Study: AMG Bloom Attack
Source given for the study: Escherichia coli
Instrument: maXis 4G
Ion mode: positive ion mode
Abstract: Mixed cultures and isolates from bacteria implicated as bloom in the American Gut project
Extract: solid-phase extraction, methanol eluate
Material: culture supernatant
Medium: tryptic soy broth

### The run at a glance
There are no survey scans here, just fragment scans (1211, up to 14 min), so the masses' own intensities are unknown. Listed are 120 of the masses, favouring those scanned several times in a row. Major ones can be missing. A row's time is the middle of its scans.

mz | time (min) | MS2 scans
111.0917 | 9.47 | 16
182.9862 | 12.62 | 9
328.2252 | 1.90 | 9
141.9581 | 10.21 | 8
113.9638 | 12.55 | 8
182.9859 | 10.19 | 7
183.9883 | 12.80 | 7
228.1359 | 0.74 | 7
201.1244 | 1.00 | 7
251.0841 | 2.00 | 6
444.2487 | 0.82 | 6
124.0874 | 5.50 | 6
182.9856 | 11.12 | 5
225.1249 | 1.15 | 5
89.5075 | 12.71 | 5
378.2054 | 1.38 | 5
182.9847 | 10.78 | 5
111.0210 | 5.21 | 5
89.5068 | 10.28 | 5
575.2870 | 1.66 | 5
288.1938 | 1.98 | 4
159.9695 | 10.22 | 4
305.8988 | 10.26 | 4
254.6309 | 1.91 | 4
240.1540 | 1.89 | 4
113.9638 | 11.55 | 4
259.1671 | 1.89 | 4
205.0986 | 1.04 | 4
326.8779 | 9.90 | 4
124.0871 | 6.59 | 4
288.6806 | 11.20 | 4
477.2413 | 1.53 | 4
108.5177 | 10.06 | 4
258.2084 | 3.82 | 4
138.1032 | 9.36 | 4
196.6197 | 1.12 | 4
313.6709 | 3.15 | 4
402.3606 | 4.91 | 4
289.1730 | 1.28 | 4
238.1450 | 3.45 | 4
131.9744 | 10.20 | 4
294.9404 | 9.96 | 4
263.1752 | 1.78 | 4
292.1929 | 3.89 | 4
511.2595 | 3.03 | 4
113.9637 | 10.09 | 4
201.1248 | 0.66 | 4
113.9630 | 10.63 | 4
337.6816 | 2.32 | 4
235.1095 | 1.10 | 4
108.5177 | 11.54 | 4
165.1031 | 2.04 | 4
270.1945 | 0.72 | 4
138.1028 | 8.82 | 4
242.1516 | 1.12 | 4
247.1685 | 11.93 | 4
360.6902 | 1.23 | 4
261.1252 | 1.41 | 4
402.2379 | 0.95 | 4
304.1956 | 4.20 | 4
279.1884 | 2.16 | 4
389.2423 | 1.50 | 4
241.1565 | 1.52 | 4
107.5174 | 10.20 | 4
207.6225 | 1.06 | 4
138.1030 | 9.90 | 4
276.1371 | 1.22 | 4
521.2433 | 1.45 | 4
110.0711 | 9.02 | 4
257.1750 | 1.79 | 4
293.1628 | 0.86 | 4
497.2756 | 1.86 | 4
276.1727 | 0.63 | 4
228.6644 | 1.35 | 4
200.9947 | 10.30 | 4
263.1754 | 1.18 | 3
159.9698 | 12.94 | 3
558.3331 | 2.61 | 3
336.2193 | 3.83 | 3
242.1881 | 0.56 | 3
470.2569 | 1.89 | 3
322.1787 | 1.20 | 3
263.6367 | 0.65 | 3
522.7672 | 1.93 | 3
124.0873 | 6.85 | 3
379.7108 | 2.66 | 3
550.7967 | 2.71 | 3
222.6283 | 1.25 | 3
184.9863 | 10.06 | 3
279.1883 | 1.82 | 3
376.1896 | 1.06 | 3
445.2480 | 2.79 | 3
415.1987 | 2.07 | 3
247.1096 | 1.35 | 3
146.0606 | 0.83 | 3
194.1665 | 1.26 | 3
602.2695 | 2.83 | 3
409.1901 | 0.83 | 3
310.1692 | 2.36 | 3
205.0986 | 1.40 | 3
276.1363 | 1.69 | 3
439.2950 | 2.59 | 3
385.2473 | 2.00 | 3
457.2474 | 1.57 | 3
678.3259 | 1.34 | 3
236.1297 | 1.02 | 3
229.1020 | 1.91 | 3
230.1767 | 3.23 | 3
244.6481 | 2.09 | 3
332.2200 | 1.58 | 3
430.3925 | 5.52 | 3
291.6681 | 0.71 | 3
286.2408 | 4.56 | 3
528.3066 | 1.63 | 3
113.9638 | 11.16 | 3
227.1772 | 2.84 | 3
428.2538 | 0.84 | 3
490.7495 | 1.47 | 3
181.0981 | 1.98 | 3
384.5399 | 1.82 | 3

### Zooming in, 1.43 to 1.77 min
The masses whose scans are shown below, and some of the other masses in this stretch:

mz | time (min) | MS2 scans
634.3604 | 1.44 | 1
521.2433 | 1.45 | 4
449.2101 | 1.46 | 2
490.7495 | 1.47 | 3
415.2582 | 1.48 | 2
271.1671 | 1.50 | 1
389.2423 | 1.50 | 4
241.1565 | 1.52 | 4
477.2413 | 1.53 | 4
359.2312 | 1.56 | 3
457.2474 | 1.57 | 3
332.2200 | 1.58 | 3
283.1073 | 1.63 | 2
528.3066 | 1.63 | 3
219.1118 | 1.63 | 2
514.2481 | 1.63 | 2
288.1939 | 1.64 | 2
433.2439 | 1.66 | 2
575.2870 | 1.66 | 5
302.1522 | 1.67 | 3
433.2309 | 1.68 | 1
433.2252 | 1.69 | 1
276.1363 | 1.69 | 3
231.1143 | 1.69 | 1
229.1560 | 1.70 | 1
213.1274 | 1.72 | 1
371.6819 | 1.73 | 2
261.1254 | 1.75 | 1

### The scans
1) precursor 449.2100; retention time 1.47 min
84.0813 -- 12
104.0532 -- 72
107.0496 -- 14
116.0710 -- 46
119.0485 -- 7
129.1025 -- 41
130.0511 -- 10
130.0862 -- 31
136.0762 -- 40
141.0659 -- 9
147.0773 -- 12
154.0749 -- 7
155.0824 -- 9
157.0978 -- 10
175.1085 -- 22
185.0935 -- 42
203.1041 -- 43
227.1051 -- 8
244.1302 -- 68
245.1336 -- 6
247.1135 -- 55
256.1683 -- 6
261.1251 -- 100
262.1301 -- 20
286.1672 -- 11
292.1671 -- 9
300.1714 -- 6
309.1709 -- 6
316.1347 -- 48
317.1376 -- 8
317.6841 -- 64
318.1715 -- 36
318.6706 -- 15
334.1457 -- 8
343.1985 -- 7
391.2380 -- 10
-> Ion formula probably C18H33N4O7S+. This scan alone may not settle the call. Confidence 0.65.
Possible structures for C18H32N4O7S [M+H]+ (probability):
CSCCC(NC(=O)C(NC(=O)C(N)C(C)O)C(C)O)C(=O)N1CCCC1C(=O)O (0.21)
something else (0.79)
Assigned peaks:
m/z 318.1715 C15H28NO4S+
m/z 261.1251 C11H21N2O3S+
m/z 256.1683 C17H22NO+
m/z 247.1135 C15H19OS+
m/z 175.1085 C7H15N2O3+
m/z 157.0978 C7H13N2O2+
m/z 155.0824 C7H11N2O2+
m/z 147.0773 C5H11N2O3+
m/z 141.0659 C6H9N2O2+
m/z 136.0762 C8H10NO+
m/z 130.0862 C6H12NO2+
m/z 130.0511 C5H8NO3+
m/z 129.1025 C6H13N2O+
m/z 119.0485 C8H7O+
m/z 116.0710 C5H10NO2+
m/z 107.0496 C7H7O+
m/z 104.0532 C4H10NS+
m/z 84.0813 C5H10N+

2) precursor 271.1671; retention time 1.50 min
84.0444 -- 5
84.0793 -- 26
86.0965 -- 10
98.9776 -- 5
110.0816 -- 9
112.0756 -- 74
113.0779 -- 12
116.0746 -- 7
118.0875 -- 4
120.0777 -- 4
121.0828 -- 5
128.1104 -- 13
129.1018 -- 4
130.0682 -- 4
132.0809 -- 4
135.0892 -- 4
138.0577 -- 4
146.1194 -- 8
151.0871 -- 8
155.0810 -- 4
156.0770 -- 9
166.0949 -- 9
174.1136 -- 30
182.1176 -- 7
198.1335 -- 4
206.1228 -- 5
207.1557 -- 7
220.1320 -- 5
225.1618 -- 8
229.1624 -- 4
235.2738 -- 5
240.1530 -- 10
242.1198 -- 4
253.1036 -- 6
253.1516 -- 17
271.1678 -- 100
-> Neutral losses: CH2O2 to 225.1618. Small ions: 118.0875 C5H12NO2+, 86.0965 C5H12N+, 84.0793 C5H10N+, 84.0444 C4H6NO+. Candidate ion formulas, none certain: C13H23N2O4+ 0.30.

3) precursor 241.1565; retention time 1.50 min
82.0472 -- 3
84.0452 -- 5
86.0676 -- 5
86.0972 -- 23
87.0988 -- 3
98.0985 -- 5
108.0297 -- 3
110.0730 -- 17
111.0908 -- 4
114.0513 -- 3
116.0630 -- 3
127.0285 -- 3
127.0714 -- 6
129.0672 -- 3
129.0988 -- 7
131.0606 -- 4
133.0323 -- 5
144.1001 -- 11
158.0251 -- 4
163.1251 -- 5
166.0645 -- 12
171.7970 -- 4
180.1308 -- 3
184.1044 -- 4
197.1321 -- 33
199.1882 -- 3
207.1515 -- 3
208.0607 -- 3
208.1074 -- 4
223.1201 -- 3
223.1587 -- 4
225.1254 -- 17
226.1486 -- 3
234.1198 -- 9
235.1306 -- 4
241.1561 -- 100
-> Ion formula probably C12H21N2O3+. This scan alone may not settle the call.

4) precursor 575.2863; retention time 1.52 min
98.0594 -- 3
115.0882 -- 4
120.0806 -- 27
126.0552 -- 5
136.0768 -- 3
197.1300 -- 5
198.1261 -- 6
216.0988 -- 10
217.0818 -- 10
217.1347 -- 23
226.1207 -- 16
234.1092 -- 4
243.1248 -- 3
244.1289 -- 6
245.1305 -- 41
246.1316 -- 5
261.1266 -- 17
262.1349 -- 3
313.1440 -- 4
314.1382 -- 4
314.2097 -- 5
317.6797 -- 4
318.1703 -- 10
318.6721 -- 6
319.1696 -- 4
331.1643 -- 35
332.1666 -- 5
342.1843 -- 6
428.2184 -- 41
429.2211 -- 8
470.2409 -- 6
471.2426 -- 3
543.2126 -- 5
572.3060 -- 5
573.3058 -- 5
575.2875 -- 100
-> [M+H]+ of C27H38N6O8; a weak lead is NC(=O)CCC(NC(=O)C1CCCN1C(=O)C1CCCN1C(=O)C(N)Cc1ccccc1)C(=O)NC(CO)C(=O)O or something close to it. This scan alone may not settle the call. Confidence 0.64.
Assigned peaks:
m/z 575.2875 C27H39N6O8+ precursor
m/z 471.2426 C21H35N4O8+
m/z 470.2409 C24H32N5O5+
m/z 428.2184 C23H30N3O5+
m/z 331.1643 C18H23N2O4+
m/z 262.1349 C17H16N3+
m/z 261.1266 C19H17O+
m/z 245.1305 C19H17+
m/z 244.1289 C10H18N3O4+
m/z 217.1347 C13H17N2O+
m/z 198.1261 C14H16N+
m/z 136.0768 C8H10NO+
m/z 126.0552 C6H8NO2+
m/z 120.0806 C8H10N+
m/z 98.0594 C5H8NO+

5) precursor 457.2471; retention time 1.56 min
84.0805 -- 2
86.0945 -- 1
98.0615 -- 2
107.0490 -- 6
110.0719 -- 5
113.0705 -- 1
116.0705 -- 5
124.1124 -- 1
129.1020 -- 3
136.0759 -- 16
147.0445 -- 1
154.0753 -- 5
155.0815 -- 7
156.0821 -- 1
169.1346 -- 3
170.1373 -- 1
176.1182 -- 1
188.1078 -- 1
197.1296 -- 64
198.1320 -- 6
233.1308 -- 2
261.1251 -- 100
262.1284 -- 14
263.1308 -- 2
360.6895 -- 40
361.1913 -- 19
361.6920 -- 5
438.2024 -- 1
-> [M+H]+ of C24H32N4O5; a weak lead is Mabetailiamide, CC(C)C1NC(=O)C2CCCN2C(=O)C(Cc2ccc(O)cc2)NC(=O)C2CCCN2C1=O or something close to it. Confidence 0.55.
Assigned peaks:
m/z 361.1913 C23H25N2O2+
m/z 197.1296 C10H17N2O2+
m/z 155.0815 C7H11N2O2+
m/z 136.0759 C8H10NO+
m/z 116.0705 C5H10NO2+
m/z 110.0719 C5H8N3+
m/z 107.0490 C7H7O+

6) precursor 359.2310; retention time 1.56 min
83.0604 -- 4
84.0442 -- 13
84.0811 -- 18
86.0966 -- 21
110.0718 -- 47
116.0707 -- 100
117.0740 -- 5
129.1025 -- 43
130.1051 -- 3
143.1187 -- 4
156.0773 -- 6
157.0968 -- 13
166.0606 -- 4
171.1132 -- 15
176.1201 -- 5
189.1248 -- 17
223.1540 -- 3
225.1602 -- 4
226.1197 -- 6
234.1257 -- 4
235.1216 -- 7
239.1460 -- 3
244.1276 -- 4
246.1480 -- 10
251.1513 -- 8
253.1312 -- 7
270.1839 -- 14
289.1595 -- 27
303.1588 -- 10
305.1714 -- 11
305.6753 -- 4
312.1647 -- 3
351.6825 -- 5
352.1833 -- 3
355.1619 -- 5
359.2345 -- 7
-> Ion formula probably C16H31N4O5+. This spectrum alone may not be enough to confirm it. Confidence 0.62.
Assigned peaks:
m/z 246.1480 C15H20NO2+
m/z 225.1602 C12H21N2O2+
m/z 171.1132 C8H15N2O2+
m/z 166.0606 C7H8N3O2+
m/z 157.0968 C7H13N2O2+
m/z 156.0773 C6H10N3O2+
m/z 129.1025 C6H13N2O+
m/z 116.0707 C5H10NO2+
m/z 110.0718 C5H8N3+
m/z 86.0966 C5H12N+
m/z 84.0811 C5H10N+
m/z 84.0442 C4H6NO+

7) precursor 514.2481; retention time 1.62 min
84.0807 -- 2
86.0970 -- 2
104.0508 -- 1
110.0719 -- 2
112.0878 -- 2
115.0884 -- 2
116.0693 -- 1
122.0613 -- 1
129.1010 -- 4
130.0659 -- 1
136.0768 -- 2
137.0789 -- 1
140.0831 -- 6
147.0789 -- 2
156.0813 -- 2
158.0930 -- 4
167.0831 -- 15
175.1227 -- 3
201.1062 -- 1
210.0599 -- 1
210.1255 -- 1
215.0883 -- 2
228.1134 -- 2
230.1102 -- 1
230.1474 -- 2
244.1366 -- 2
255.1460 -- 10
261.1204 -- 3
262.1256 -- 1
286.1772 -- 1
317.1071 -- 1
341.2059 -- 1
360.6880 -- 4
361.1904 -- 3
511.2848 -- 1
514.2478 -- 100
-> Ion C21H36N7O6S+, likely [M+H]+ of C21H35N7O6S; structure open. Confidence 0.77.
Possible structures for C21H35N7O6S [M+H]+ (probability):
CSCCC(NC(=O)C1CCC(=O)N1)C(=O)N1CCCC1C(=O)NC(CCCNC(=N)N)C(=O)O (in silico) (0.10)
something else (0.90)
Assigned peaks:
m/z 514.2478 C21H36N7O6S+ precursor
m/z 201.1062 C9H17N2OS+
m/z 175.1227 C11H15N2+
m/z 158.0930 C6H12N3O2+
m/z 156.0813 C11H10N+
m/z 136.0768 C8H10NO+
m/z 130.0659 C9H8N+
m/z 129.1010 C6H13N2O+
m/z 110.0719 C5H8N3+
m/z 104.0508 C7H6N+
m/z 86.0970 C5H12N+
m/z 84.0807 C5H10N+

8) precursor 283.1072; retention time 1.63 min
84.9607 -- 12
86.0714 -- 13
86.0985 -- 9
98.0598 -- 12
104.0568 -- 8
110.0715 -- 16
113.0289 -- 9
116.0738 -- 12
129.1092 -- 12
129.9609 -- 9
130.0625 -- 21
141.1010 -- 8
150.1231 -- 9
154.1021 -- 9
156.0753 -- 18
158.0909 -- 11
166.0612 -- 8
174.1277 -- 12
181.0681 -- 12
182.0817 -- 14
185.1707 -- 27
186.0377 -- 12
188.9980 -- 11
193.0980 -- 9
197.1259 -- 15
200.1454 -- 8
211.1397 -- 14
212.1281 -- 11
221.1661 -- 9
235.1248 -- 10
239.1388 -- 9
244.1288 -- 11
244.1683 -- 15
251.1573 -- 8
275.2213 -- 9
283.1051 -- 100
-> Ion formula probably C14H16N2NaO3+. This ion alone may not settle the call.

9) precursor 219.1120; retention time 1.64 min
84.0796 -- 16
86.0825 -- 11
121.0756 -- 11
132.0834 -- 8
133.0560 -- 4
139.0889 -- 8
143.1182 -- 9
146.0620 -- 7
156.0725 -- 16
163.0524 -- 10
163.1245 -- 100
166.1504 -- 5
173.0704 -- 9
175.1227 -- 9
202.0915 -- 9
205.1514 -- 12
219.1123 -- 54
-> Ion formula probably C12H15N2O2+. This scan alone may not settle the call.

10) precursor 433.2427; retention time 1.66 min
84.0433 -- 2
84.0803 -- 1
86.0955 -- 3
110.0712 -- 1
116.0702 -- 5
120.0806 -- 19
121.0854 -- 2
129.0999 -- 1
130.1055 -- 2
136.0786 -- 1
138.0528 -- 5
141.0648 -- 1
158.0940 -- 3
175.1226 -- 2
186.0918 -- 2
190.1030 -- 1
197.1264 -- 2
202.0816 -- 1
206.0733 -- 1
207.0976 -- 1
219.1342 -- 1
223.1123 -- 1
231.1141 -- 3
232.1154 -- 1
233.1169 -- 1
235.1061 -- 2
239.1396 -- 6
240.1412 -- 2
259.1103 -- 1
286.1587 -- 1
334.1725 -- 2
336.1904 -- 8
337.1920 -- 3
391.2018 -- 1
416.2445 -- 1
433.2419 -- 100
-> Ion C20H34N4NaO5+, likely [M+Na]+ of C20H34N4O5; structure open. This ion alone may not settle the call. Confidence 0.73.
Assigned peaks:
m/z 433.2419 C20H34N4NaO5+ precursor
m/z 233.1169 C14H17O3+
m/z 223.1123 C16H15O+
m/z 206.0733 C4H13N3NaO5+
m/z 186.0918 C12H12NO+
m/z 175.1226 C11H15N2+
m/z 158.0940 C9H13NNa+
m/z 138.0528 C5H9NNaO2+
m/z 120.0806 C8H10N+
m/z 116.0702 C5H10NO2+
m/z 110.0712 C5H8N3+
m/z 86.0955 C5H12N+
m/z 84.0803 C5H10N+

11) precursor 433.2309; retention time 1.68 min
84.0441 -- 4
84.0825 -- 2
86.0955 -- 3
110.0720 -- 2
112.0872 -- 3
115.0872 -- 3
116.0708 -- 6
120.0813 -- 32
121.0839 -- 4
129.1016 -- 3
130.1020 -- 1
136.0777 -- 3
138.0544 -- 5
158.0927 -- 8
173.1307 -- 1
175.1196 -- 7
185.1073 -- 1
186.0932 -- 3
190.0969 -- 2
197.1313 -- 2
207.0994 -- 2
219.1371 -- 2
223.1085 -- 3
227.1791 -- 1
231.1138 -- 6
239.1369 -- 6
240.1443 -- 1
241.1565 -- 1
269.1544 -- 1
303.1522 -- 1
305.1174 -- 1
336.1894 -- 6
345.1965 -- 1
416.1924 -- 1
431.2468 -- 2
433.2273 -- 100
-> Small ions: 116.0708 C5H10NO2+, 115.0872 C5H11N2O+, 86.0955 C5H12N+.

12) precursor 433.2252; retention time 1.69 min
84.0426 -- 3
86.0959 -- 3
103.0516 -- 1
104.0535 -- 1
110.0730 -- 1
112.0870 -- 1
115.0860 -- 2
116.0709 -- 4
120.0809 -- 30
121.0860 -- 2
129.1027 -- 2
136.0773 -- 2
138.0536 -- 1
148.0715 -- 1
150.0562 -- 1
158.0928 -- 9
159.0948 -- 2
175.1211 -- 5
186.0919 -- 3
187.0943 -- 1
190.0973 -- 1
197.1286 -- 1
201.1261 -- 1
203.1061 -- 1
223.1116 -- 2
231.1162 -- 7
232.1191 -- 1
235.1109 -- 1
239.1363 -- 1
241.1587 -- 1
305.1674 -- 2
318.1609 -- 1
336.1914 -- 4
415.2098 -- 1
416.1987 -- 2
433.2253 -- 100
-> Small ions: 120.0809 C8H10N+, 116.0709 C5H10NO2+, 115.0860 C5H11N2O+, 86.0959 C5H12N+. Candidate ion formulas, none certain: C22H33N4O3S+ 0.17.

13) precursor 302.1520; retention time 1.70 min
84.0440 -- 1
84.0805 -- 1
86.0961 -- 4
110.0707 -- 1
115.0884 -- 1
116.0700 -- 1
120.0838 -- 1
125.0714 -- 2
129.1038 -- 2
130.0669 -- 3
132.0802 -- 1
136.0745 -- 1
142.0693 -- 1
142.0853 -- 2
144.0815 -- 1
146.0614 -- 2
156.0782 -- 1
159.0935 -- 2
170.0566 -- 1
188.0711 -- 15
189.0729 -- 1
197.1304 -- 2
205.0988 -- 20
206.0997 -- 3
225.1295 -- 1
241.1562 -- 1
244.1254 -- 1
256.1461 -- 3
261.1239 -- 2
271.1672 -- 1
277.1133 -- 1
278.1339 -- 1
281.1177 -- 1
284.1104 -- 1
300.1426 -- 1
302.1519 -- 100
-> [M+H]+ of C16H19N3O3; a weak lead is prolyltryptophan, O=C(O)C(Cc1c[nH]c2ccccc12)NC(=O)C1CCCN1 or something close to it. Confidence 0.66.
Assigned peaks:
m/z 302.1519 C16H20N3O3+ precursor
m/z 261.1239 C14H17N2O3+ (loss of C2H3N)
m/z 256.1461 C15H18N3O+ (loss of CH2O2)
m/z 205.0988 C11H13N2O2+ (loss of C5H7NO)
m/z 197.1304 C15H17+
m/z 188.0711 C11H10NO2+
m/z 170.0566 C6H8N3O3+
m/z 144.0815 C10H10N+
m/z 142.0853 C7H12NO2+
m/z 136.0745 C8H10NO+
m/z 132.0802 C9H10N+
m/z 125.0714 C6H9N2O+
m/z 116.0700 C5H10NO2+
m/z 86.0961 C5H12N+
m/z 84.0805 C5H10N+

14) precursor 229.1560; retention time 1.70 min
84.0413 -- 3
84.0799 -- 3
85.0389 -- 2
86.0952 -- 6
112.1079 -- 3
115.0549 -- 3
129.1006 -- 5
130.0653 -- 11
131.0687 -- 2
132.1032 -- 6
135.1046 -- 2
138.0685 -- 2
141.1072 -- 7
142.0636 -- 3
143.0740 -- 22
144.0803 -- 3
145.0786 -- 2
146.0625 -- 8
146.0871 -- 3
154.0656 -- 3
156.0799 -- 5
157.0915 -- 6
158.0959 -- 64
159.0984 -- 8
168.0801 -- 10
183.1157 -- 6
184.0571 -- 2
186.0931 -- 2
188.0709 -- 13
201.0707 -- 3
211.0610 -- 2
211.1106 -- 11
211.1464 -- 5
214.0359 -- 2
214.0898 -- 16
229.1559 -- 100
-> Ion formula probably C11H21N2O3+. This scan alone may not settle the call. Confidence 0.78.
Assigned peaks:
m/z 229.1559 C11H21N2O3+ precursor
m/z 158.0959 C11H12N+
m/z 132.1032 C6H14NO2+ (loss of C5H7NO)
m/z 130.0653 C9H8N+
m/z 129.1006 C6H13N2O+
m/z 115.0549 C9H7+
m/z 86.0952 C5H12N+
m/z 84.0799 C5H10N+

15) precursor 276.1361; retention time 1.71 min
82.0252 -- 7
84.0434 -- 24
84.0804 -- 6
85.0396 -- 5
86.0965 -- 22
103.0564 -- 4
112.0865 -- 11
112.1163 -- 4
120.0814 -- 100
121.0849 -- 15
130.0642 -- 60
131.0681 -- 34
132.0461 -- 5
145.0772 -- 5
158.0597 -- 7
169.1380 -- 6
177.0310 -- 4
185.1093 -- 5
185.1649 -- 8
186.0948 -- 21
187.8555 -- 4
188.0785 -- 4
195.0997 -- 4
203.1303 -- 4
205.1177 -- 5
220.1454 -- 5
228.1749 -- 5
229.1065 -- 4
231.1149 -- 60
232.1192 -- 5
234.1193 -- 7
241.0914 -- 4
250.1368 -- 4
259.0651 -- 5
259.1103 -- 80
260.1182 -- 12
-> Likely Cyclo(S-Phe-S-Gln), NC(=O)CCC1NC(=O)C(Cc2ccccc2)NC1=O or a close isomer (C14H17N3O3, [M+H]+). Confidence 0.71. Likely class: Carboxylic acids and derivatives.
Assigned peaks:
m/z 220.1454 C12H18N3O+ (loss of C2O2)
m/z 158.0597 C10H8NO+
m/z 145.0772 C9H9N2+
m/z 130.0642 C9H8N+
m/z 120.0814 C8H10N+
m/z 112.0865 C5H10N3+
m/z 86.0965 C5H12N+
m/z 85.0396 C3H5N2O+
m/z 84.0804 C5H10N+
m/z 84.0434 C4H6NO+

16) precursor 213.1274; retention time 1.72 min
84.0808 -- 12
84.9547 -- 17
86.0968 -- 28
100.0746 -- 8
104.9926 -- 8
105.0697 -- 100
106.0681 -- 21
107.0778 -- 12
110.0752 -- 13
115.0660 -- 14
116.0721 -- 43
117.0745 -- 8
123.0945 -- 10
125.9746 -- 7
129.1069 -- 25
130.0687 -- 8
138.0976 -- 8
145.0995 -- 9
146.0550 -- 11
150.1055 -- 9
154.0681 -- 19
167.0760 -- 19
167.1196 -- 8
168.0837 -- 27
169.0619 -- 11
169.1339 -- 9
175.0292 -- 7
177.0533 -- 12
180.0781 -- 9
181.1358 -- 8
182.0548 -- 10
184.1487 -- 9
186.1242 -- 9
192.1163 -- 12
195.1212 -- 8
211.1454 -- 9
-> No confident match or formula.

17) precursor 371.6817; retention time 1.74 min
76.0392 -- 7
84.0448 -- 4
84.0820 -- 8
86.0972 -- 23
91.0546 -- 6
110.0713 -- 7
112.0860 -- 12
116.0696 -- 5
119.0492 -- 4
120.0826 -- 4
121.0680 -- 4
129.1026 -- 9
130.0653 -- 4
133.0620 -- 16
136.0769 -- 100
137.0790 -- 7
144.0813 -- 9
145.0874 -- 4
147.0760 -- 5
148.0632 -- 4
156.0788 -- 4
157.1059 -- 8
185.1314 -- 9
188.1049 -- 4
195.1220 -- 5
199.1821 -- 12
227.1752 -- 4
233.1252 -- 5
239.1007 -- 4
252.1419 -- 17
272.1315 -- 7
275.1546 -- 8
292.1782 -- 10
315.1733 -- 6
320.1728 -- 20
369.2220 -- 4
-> Small ions: 91.0546 C7H7+, 86.0972 C5H12N+, 84.0820 C5H10N+, 76.0392 C2H6NO2+.

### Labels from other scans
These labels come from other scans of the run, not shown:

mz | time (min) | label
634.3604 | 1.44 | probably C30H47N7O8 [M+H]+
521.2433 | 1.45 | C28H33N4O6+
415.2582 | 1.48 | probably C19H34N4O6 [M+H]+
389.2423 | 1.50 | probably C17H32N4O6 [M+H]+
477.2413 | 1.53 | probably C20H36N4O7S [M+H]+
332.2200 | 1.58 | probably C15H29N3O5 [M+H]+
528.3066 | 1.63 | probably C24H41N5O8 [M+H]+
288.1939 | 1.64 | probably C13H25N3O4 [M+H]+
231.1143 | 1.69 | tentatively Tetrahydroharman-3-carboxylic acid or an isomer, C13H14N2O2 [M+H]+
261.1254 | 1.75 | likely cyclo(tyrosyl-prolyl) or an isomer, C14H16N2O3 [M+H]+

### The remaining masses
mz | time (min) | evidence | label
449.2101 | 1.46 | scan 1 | tentatively C18H33N4O7S+
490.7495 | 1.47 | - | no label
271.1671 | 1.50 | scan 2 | no label
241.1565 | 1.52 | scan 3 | tentatively C12H21N2O3+
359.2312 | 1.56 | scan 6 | tentatively C16H31N4O5+
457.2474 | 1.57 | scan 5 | tentatively Mabetailiamide or an isomer, C24H32N4O5 [M+H]+
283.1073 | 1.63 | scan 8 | tentatively C14H16N2NaO3+
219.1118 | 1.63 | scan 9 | tentatively C12H15N2O2+
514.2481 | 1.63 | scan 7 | probably C21H35N7O6S [M+H]+
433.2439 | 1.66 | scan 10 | probably C20H34N4O5 [M+Na]+
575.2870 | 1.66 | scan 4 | tentatively NC(=O)CCC(NC(=O)C1CCCN1C(=O)C1CCCN1C(=O)C(N)Cc1ccccc1)C(=O)NC(CO)C(=O)O or an isomer, C27H38N6O8 [M+H]+
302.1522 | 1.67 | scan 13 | tentatively prolyltryptophan or an isomer, C16H19N3O3 [M+H]+
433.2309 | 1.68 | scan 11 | no label
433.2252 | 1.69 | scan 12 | no label
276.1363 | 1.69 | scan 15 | likely Cyclo(S-Phe-S-Gln) or an isomer, C14H17N3O3 [M+H]+
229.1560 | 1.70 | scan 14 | tentatively C11H21N2O3+
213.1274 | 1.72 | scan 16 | no label
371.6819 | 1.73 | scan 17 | no label